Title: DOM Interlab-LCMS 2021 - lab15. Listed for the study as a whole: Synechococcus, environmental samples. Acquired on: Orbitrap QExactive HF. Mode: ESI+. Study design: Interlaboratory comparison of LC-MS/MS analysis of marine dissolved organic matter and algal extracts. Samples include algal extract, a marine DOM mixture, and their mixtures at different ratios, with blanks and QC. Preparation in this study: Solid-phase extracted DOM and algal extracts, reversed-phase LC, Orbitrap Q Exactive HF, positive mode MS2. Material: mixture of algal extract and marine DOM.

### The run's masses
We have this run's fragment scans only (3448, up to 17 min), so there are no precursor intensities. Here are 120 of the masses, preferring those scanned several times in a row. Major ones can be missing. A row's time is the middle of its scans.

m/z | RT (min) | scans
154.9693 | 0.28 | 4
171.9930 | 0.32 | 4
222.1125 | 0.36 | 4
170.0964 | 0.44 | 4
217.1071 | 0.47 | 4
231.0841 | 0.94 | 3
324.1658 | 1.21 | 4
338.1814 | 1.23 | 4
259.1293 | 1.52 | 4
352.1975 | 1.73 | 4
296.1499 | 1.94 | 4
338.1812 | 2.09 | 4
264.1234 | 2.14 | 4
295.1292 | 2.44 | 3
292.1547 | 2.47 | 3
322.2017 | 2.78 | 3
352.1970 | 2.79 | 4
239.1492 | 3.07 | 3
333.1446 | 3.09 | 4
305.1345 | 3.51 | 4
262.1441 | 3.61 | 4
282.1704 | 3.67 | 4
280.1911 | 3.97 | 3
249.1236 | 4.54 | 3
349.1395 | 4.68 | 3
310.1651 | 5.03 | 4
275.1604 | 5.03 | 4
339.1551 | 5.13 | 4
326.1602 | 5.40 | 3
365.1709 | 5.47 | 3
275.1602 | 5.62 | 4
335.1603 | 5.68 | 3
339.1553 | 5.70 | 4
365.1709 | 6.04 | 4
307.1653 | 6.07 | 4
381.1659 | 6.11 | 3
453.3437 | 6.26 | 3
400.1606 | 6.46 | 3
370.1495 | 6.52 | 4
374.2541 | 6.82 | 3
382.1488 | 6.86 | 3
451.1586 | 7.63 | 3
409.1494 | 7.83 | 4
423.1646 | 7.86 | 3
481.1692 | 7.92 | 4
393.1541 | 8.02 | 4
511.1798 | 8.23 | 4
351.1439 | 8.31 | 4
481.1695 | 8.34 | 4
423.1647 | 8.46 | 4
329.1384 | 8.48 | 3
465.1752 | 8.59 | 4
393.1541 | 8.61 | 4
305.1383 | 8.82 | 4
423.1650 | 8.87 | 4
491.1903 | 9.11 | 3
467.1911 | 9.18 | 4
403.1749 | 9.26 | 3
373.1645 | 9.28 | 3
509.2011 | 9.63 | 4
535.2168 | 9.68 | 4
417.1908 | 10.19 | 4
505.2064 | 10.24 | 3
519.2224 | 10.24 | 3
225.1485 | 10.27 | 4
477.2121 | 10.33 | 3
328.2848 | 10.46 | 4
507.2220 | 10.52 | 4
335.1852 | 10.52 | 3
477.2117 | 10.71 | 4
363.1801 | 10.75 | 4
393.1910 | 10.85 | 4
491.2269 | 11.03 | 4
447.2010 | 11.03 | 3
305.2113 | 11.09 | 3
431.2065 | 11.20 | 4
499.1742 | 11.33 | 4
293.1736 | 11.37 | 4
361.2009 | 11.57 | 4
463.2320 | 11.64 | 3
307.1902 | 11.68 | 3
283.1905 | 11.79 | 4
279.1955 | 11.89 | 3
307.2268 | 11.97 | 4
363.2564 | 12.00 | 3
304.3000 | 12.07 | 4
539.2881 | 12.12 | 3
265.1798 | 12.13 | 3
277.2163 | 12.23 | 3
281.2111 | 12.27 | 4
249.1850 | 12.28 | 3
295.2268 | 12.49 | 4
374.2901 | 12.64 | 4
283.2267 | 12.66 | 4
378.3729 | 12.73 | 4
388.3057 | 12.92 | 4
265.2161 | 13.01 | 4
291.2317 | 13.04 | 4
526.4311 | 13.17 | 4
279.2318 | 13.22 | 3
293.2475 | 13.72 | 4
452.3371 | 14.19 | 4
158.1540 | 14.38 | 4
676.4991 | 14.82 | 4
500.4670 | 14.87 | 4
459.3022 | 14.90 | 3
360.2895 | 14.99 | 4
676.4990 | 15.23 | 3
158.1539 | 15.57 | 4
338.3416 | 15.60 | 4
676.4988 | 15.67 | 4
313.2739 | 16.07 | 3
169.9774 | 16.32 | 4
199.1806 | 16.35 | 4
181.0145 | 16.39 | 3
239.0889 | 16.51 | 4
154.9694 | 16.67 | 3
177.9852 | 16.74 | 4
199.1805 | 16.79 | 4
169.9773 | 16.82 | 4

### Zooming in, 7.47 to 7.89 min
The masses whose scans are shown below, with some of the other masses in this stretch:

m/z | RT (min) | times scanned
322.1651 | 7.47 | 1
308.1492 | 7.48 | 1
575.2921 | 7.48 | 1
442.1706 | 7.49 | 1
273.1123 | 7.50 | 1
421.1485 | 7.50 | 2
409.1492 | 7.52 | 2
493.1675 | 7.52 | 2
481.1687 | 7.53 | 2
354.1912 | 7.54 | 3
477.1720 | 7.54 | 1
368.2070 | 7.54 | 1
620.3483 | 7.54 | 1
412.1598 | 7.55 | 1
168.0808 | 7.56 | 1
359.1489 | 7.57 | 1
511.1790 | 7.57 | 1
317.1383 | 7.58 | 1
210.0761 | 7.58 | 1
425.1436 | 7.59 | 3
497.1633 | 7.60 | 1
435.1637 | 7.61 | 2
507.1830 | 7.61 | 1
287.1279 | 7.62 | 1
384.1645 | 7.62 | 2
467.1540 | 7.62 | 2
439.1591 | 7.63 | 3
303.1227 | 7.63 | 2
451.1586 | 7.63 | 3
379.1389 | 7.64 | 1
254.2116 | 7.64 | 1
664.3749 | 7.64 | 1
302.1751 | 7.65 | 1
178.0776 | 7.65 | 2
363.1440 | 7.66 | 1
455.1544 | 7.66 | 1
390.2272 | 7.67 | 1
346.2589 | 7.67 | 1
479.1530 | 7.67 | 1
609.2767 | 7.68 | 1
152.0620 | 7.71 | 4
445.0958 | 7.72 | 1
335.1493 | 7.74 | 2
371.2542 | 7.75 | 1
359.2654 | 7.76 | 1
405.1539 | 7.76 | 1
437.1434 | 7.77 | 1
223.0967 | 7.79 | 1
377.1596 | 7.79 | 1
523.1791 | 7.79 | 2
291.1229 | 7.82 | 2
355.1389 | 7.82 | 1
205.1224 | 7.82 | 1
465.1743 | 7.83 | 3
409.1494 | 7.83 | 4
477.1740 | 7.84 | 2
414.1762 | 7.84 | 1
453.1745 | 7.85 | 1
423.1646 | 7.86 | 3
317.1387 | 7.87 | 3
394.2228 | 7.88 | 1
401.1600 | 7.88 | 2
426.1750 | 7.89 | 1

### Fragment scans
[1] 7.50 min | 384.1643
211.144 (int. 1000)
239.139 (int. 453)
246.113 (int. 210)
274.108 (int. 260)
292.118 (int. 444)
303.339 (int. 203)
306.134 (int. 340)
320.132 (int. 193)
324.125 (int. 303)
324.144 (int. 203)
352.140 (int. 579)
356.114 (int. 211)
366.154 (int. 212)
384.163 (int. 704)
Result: Losses from the precursor: H2O to 366.154, CH4O to 352.140, C2H4O2 to 324.144.

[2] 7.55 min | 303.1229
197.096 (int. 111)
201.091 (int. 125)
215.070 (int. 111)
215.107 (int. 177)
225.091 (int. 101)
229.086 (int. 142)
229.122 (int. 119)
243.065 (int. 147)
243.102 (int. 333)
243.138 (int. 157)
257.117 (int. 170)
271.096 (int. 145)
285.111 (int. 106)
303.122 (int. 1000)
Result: Ion formula C17H19O5+; adduct and structure open. Estimated probability 1.00.
Assigned peaks:
  197.096 C14H13O+
  201.091 C13H13O2+
  215.070 C13H11O3+
  215.107 C14H15O2+
  225.091 C15H13O2+
  229.086 C14H13O3+
  229.122 C15H17O2+
  243.065 C14H11O4+
  243.102 C15H15O3+
  257.117 C16H17O3+
  271.096 C16H15O4+
  303.122 C17H19O5+ (precursor)

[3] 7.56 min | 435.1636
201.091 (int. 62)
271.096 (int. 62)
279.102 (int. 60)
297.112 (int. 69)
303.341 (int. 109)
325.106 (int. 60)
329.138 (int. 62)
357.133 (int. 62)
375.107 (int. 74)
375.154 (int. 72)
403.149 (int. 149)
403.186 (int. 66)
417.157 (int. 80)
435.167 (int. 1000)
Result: Tentative composition C22H27O9+. A better scan would help confirm this. Estimated probability 0.79.
Assigned peaks:
  201.091 C13H13O2+
  297.112 C18H17O4+
  329.138 C19H21O5+
  357.133 C20H21O6+
  375.107 C19H19O8+
  417.157 C22H25O8+
  435.167 C22H27O9+ (precursor)

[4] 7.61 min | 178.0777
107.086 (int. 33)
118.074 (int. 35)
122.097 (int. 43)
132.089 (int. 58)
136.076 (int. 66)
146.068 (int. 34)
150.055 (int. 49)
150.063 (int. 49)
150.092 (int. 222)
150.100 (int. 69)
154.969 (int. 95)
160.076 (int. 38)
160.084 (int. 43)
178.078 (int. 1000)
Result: Unassigned.

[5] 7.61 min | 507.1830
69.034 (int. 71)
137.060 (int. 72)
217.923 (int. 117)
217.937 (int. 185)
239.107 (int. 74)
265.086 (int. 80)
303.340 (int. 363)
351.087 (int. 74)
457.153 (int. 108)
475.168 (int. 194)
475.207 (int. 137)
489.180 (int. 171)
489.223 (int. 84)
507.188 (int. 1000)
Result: Tentative composition C23H32NaO11+. A better scan would help confirm this.

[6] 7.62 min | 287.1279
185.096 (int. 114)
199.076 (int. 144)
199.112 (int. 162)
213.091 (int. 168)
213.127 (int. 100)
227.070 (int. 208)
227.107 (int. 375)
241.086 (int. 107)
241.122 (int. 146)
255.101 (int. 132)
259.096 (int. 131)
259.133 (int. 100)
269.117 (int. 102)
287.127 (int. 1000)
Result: Ion formula C17H19O4+; adduct and structure open. Estimated probability 0.99.
Assigned peaks:
  185.096 C13H13O+
  199.076 C13H11O2+
  199.112 C14H15O+
  213.091 C14H13O2+
  213.127 C15H17O+
  227.070 C14H11O3+
  227.107 C15H15O2+
  241.086 C15H13O3+
  241.122 C16H17O2+
  255.101 C16H15O3+
  259.096 C15H15O4+
  259.133 C16H19O3+
  269.117 C17H17O3+
  287.127 C17H19O4+ (precursor)

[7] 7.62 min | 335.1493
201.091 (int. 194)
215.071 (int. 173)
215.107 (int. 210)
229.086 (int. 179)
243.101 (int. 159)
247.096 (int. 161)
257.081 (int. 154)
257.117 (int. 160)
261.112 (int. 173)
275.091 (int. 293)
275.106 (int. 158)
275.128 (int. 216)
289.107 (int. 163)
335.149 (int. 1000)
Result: Ion formula C18H23O6+; adduct and structure open. Estimated probability 0.99.
Assigned peaks:
  201.091 C13H13O2+
  215.071 C13H11O3+
  215.107 C14H15O2+
  229.086 C14H13O3+
  243.101 C15H15O3+
  247.096 C14H15O4+
  257.081 C15H13O4+
  257.117 C16H17O3+
  261.112 C15H17O4+
  275.091 C15H15O5+
  275.128 C16H19O4+
  289.107 C16H17O5+
  335.149 C18H23O6+ (precursor)

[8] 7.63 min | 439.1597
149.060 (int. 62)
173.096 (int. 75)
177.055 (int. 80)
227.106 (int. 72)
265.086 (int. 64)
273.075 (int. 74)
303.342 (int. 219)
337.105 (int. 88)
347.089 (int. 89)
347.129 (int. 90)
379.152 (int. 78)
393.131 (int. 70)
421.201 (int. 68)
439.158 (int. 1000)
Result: Tentative composition C21H27O10+. This ion alone may not settle the call. Estimated probability 0.82.
Assigned peaks:
  149.060 C9H9O2+
  173.096 C12H13O+
  177.055 C10H9O3+
  227.106 C15H15O2+
  273.075 C15H13O5+
  439.158 C21H27O10+ (precursor)

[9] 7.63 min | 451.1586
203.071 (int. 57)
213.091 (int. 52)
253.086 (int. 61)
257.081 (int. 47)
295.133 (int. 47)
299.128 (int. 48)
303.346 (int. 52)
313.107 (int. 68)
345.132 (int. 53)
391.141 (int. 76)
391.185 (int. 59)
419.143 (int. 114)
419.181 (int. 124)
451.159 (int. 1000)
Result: Tentative composition C22H27O10+. A better scan would help confirm this. Estimated probability 0.68.
Assigned peaks:
  203.071 C12H11O3+
  213.091 C14H13O2+
  253.086 C16H13O3+
  257.081 C15H13O4+
  295.133 C19H19O3+
  299.128 C18H19O4+
  313.107 C18H17O5+
  391.141 C20H23O8+
  451.159 C22H27O10+ (precursor)

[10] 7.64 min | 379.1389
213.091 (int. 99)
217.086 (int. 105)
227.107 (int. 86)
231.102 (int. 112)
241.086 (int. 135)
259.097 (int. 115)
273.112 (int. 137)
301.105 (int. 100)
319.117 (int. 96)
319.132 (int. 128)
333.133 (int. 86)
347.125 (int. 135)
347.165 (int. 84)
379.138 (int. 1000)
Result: Ion formula C19H23O8+; adduct and structure open. Estimated probability 0.98.
Assigned peaks:
  213.091 C14H13O2+
  217.086 C13H13O3+
  227.107 C15H15O2+
  231.102 C14H15O3+
  241.086 C15H13O3+
  259.097 C15H15O4+
  273.112 C16H17O4+
  333.133 C18H21O6+
  379.138 C19H23O8+ (precursor)

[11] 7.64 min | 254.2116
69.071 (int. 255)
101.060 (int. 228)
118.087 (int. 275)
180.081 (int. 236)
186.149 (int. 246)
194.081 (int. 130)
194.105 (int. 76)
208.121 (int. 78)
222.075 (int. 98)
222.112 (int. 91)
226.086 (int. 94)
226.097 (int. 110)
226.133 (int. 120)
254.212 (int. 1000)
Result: Tentative composition C15H28NO2+.

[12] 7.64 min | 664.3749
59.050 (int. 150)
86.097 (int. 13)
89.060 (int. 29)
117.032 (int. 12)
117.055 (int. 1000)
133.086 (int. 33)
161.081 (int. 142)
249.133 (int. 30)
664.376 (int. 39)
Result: Tentative composition C28H58NO16+. Estimated probability 0.54. Likely class: Carboxylic acids and derivatives.
Assigned peaks:
  59.050 C3H7O+
  117.055 C5H9O3+
  161.081 C7H13O4+
  664.376 C28H58NO16+ (precursor)
Candidates for C28H54O16 [M+NH4]+, with the chance of each:
  O=C(O)CCOCCOCCOCCOCCOCCOCCOCCOCCOCCOCCOCCOCCC(=O)O (11%)
  COC(=O)COCCOCCOCCOCCOCCOCCOCCOCCOCCOCCOCCOCC(=O)OC (3%)
  other (86%)

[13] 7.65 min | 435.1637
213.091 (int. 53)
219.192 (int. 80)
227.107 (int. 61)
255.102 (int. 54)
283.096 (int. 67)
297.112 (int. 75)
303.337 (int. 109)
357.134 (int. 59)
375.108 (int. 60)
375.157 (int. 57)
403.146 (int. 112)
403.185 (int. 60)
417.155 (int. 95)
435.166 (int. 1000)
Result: Tentative composition C22H27O9+. A better scan would help confirm this. Estimated probability 0.79.
Assigned peaks:
  213.091 C14H13O2+
  227.107 C15H15O2+
  255.102 C16H15O3+
  283.096 C17H15O4+
  297.112 C18H17O4+
  357.134 C20H21O6+
  375.108 C19H19O8+
  417.155 C22H25O8+
  435.166 C22H27O9+ (precursor)

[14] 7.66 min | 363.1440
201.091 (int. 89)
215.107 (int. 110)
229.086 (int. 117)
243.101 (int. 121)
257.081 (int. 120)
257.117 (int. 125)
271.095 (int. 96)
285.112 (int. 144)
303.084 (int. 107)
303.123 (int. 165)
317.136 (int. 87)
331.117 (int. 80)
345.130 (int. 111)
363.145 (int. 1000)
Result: Likely formula C19H22O7 ([M+H]+, ion C19H23O7+). Estimated probability 0.90.
Assigned peaks:
  201.091 C13H13O2+
  215.107 C14H15O2+
  229.086 C14H13O3+
  243.101 C15H15O3+
  257.081 C15H13O4+
  257.117 C16H17O3+
  303.123 C17H19O5+
  331.117 C18H19O6+
  363.145 C19H23O7+ (precursor)
Candidates for C19H22O7 [M+H]+, with the chance of each:
  Nagilactone C, CC(C)c1oc(=O)cc2c1C(O)C1OC(=O)C3(C)C(O)C4OC4C2(C)C13 (14%)
  other (86%)

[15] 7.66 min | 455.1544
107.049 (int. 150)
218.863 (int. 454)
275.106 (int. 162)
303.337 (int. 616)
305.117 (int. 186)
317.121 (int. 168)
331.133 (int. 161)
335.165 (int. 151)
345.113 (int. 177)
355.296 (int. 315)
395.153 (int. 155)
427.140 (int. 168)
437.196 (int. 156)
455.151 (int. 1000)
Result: Fragments with one fitting formula: 107.049 C7H7O+.

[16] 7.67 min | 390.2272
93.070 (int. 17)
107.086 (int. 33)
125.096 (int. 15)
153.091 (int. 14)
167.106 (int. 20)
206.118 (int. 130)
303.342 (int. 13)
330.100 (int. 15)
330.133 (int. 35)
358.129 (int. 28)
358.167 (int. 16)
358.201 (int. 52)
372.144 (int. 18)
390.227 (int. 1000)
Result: Tentative composition C22H32NO5+. Estimated probability 0.90.
Assigned peaks:
  93.070 C7H9+
  107.086 C8H11+
  125.096 C8H13O+
  153.091 C9H13O2+
  167.106 C10H15O2+
  206.118 C12H16NO2+
  358.201 C21H28NO4+
  390.227 C22H32NO5+ (precursor)

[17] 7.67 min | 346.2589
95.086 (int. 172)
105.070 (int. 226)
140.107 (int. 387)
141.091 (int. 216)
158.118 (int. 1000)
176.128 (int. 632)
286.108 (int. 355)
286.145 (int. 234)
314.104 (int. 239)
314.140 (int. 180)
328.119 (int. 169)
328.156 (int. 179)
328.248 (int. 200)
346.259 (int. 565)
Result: Ion formula C18H36NO5+; adduct and structure open. Estimated probability 0.96.
Assigned peaks:
  95.086 C7H11+
  105.070 C8H9+
  140.107 C8H14NO+
  141.091 C8H13O2+
  158.118 C8H16NO2+
  176.128 C8H18NO3+
  328.248 C18H34NO4+
  346.259 C18H36NO5+ (precursor)

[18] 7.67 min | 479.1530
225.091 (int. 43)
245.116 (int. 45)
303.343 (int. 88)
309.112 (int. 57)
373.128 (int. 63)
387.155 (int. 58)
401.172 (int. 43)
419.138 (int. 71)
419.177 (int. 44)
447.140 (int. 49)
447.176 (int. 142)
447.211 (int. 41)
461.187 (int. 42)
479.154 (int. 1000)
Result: Tentative composition C21H28NaO11+. Estimated probability 0.57.
Assigned peaks:
  225.091 C15H13O2+
  309.112 C19H17O4+
  479.154 C21H28NaO11+ (precursor)

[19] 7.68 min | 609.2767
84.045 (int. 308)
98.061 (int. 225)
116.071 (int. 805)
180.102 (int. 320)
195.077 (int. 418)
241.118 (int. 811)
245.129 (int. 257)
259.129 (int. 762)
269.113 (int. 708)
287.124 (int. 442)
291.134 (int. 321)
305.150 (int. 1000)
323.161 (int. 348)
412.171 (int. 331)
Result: Tentative formulas, best first: C28H41N4O11+, score 0.12. Fragments with one fitting formula: 116.071 C5H10NO2+, 98.061 C5H8NO+, 84.045 C4H6NO+.

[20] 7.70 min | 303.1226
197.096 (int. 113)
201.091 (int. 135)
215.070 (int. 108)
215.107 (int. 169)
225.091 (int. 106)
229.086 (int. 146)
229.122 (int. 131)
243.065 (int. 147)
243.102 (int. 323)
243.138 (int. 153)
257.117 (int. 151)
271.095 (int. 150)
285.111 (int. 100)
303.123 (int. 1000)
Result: Ion formula C17H19O5+; adduct and structure open. Estimated probability 0.99.
Assigned peaks:
  197.096 C14H13O+
  201.091 C13H13O2+
  215.070 C13H11O3+
  215.107 C14H15O2+
  225.091 C15H13O2+
  229.086 C14H13O3+
  229.122 C15H17O2+
  243.065 C14H11O4+
  243.102 C15H15O3+
  303.123 C17H19O5+ (precursor)

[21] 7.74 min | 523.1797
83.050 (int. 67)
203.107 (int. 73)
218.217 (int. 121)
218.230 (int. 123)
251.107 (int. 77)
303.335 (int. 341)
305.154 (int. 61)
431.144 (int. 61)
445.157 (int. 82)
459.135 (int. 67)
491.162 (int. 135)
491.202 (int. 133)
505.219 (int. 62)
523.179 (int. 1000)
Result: Fragments with one fitting formula: 83.050 C5H7O+.

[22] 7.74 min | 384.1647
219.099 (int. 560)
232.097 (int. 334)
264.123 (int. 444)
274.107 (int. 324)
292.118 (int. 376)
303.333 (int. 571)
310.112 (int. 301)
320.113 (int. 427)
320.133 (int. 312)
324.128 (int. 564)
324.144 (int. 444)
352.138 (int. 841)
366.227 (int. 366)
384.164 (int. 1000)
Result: Losses from the precursor: C2H4O2 to 324.144.

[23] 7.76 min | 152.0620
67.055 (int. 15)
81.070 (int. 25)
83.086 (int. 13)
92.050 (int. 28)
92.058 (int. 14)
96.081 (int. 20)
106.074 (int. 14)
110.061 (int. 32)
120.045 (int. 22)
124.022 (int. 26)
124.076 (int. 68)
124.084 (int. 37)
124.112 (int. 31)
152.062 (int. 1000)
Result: No confident match or formula.

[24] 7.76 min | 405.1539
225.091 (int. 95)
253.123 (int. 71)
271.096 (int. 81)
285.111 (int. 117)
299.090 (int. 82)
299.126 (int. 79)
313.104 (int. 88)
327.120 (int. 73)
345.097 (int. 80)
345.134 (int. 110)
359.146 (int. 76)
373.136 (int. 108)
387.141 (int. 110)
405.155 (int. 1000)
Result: Ion formula C21H25O8+; adduct and structure open. Estimated probability 0.98.
Assigned peaks:
  225.091 C15H13O2+
  253.123 C17H17O2+
  271.096 C16H15O4+
  345.097 C18H17O7+
  345.134 C19H21O6+
  405.155 C21H25O8+ (precursor)

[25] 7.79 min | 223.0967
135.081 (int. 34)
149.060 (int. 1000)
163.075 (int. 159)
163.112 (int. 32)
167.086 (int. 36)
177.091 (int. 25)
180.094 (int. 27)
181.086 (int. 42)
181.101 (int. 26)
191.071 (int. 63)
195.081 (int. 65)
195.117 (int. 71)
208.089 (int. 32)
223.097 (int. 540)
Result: Ion formula C12H15O4+; adduct and structure open. Estimated probability 1.00.
Assigned peaks:
  149.060 C9H9O2+
  163.075 C10H11O2+
  181.086 C10H13O3+
  191.071 C11H11O3+
  223.097 C12H15O4+ (precursor)

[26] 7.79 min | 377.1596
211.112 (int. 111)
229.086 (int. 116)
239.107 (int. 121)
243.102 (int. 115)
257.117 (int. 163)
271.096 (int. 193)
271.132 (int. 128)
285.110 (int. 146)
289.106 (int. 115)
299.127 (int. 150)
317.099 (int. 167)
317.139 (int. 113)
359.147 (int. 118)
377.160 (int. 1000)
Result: Ion formula C20H25O7+; adduct and structure open. Estimated probability 0.99.
Assigned peaks:
  211.112 C15H15O+
  229.086 C14H13O3+
  239.107 C16H15O2+
  243.102 C15H15O3+
  257.117 C16H17O3+
  271.096 C16H15O4+
  299.127 C18H19O4+
  317.139 C18H21O5+
  377.160 C20H25O7+ (precursor)

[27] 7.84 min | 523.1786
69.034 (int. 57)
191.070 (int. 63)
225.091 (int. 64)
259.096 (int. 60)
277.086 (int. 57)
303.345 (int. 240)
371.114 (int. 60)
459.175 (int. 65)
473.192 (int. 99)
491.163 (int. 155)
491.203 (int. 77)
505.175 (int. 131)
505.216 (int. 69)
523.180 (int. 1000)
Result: Tentative composition C23H32NaO12+.

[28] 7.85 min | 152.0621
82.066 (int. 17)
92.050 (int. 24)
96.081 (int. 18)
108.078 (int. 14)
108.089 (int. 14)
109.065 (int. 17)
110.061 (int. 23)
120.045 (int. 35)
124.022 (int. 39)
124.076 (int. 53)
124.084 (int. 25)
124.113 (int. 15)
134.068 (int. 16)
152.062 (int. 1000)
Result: Not annotated.

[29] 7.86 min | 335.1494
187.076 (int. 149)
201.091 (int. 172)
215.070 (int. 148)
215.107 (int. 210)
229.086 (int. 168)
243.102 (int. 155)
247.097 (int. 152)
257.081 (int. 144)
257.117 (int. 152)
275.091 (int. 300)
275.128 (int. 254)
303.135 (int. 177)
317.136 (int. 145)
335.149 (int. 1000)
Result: Ion formula C18H23O6+; adduct and structure open. Estimated probability 0.99.
Assigned peaks:
  187.076 C12H11O2+
  201.091 C13H13O2+
  215.070 C13H11O3+
  215.107 C14H15O2+
  229.086 C14H13O3+
  243.102 C15H15O3+
  247.097 C14H15O4+
  257.081 C15H13O4+
  257.117 C16H17O3+
  275.091 C15H15O5+
  275.128 C16H19O4+
  335.149 C18H23O6+ (precursor)

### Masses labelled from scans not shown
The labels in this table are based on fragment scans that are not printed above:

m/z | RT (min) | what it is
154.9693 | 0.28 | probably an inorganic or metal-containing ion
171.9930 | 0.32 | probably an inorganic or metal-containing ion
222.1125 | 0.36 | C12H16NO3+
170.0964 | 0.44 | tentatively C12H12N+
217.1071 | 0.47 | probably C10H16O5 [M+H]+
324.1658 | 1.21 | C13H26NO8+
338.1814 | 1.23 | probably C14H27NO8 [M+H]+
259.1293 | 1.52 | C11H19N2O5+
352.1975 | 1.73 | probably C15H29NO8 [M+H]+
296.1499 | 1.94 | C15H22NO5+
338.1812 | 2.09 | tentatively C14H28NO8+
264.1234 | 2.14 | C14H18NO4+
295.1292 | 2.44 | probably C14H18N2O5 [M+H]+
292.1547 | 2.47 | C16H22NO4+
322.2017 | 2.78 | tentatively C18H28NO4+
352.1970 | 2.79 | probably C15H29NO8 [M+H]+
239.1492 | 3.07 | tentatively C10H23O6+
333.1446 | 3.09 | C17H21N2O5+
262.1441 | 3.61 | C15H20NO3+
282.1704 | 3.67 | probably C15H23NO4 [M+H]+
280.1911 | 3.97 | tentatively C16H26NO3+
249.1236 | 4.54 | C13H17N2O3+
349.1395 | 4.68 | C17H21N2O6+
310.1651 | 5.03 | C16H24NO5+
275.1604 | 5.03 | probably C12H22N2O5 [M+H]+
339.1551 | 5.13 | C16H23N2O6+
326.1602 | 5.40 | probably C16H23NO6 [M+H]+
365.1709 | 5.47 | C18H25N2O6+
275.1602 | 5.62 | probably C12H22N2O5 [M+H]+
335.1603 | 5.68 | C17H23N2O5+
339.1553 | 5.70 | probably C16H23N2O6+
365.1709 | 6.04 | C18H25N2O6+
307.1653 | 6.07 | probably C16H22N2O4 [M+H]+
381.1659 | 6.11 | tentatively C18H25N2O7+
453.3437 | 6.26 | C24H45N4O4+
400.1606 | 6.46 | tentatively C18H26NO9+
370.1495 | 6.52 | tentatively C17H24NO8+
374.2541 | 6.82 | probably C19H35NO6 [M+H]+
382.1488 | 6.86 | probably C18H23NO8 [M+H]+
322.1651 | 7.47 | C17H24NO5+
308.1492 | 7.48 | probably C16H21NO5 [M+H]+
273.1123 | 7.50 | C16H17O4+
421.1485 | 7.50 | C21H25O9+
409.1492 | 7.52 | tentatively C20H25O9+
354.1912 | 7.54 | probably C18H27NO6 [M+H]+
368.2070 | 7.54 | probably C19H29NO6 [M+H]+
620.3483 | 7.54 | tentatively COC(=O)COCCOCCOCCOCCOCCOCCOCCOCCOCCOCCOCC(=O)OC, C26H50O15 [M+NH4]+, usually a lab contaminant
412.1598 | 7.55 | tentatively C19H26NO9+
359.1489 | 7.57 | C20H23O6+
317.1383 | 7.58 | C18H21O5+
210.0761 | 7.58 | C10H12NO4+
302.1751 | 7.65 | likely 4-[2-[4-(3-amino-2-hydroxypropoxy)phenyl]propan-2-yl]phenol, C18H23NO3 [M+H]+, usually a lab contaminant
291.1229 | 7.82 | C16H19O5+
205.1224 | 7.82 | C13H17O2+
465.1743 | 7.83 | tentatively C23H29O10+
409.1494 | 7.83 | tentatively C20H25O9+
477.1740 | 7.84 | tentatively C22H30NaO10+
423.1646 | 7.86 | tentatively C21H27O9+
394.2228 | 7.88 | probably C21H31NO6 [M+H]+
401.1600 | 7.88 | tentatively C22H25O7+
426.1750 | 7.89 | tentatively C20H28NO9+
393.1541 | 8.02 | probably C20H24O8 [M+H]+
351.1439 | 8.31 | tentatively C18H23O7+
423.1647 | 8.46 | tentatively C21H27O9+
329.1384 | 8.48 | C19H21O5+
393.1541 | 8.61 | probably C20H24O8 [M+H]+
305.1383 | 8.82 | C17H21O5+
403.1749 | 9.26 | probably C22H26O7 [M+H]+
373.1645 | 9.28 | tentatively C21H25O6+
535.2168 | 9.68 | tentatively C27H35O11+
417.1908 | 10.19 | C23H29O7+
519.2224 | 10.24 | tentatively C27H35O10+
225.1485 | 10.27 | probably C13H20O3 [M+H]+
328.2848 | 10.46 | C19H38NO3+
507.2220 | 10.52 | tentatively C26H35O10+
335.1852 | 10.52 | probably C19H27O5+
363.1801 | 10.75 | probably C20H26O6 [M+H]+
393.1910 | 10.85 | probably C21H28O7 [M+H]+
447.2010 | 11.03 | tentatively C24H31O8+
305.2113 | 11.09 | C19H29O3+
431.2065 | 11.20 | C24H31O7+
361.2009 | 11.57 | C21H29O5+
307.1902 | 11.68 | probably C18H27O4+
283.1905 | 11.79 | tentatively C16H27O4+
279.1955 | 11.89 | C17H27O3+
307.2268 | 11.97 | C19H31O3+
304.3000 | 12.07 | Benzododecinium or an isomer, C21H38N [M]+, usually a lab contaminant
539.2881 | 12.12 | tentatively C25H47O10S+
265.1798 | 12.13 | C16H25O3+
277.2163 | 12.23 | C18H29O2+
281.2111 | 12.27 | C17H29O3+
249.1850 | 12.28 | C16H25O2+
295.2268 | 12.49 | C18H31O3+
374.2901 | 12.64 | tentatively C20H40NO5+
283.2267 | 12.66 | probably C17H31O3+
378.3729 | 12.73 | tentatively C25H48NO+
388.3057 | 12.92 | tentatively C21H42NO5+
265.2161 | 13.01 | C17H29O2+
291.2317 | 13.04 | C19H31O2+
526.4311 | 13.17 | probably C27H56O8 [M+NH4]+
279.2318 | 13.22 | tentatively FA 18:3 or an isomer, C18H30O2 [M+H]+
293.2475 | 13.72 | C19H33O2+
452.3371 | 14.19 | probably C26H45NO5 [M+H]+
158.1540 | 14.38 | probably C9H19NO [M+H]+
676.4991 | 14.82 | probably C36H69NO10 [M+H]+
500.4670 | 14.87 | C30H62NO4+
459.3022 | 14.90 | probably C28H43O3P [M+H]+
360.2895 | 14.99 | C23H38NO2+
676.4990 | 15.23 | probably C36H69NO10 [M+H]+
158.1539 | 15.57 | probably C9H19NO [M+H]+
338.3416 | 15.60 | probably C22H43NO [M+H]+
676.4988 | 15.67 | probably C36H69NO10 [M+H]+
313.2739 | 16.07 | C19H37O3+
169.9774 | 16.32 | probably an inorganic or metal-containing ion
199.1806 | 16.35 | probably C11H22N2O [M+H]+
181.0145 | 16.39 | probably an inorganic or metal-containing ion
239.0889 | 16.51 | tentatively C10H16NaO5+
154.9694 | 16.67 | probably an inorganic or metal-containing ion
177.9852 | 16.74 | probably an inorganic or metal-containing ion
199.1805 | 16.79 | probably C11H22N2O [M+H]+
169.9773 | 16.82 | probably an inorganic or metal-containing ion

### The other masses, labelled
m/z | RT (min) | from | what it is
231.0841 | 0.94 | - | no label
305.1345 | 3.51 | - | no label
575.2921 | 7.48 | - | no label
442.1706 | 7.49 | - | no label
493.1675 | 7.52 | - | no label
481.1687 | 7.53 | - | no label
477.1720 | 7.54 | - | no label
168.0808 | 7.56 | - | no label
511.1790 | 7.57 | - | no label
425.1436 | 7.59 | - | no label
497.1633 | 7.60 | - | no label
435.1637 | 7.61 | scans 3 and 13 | tentatively C22H27O9+
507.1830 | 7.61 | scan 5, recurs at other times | tentatively C23H32NaO11+ (perhaps background, or a peak's tail)
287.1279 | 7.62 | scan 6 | C17H19O4+
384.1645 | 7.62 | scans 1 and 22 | no label
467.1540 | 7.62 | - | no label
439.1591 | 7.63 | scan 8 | tentatively C21H27O10+
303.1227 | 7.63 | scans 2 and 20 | C17H19O5+
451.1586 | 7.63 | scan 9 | tentatively C22H27O10+
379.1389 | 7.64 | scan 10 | C19H23O8+
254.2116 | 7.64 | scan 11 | tentatively C15H28NO2+
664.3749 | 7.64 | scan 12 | tentatively C28H58NO16+, in a PEG-type series, so probably a contaminant
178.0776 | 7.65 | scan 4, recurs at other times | no label (perhaps background, or a peak's tail)
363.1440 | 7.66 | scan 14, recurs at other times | probably C19H22O7 [M+H]+ (perhaps background, or a peak's tail)
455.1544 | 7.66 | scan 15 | no label
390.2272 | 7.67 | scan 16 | tentatively C22H32NO5+
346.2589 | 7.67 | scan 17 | C18H36NO5+
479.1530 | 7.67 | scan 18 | tentatively C21H28NaO11+
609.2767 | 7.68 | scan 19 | no label
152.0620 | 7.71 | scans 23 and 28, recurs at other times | no label (perhaps background, or a peak's tail)
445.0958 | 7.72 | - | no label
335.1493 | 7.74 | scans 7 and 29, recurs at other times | C18H23O6+ (perhaps background, or a peak's tail)
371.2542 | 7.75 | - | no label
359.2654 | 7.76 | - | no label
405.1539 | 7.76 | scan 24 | C21H25O8+
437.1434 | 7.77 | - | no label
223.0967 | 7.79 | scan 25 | C12H15O4+
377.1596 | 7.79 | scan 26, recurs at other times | C20H25O7+ (perhaps background, or a peak's tail)
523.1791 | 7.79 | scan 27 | tentatively C23H32NaO12+
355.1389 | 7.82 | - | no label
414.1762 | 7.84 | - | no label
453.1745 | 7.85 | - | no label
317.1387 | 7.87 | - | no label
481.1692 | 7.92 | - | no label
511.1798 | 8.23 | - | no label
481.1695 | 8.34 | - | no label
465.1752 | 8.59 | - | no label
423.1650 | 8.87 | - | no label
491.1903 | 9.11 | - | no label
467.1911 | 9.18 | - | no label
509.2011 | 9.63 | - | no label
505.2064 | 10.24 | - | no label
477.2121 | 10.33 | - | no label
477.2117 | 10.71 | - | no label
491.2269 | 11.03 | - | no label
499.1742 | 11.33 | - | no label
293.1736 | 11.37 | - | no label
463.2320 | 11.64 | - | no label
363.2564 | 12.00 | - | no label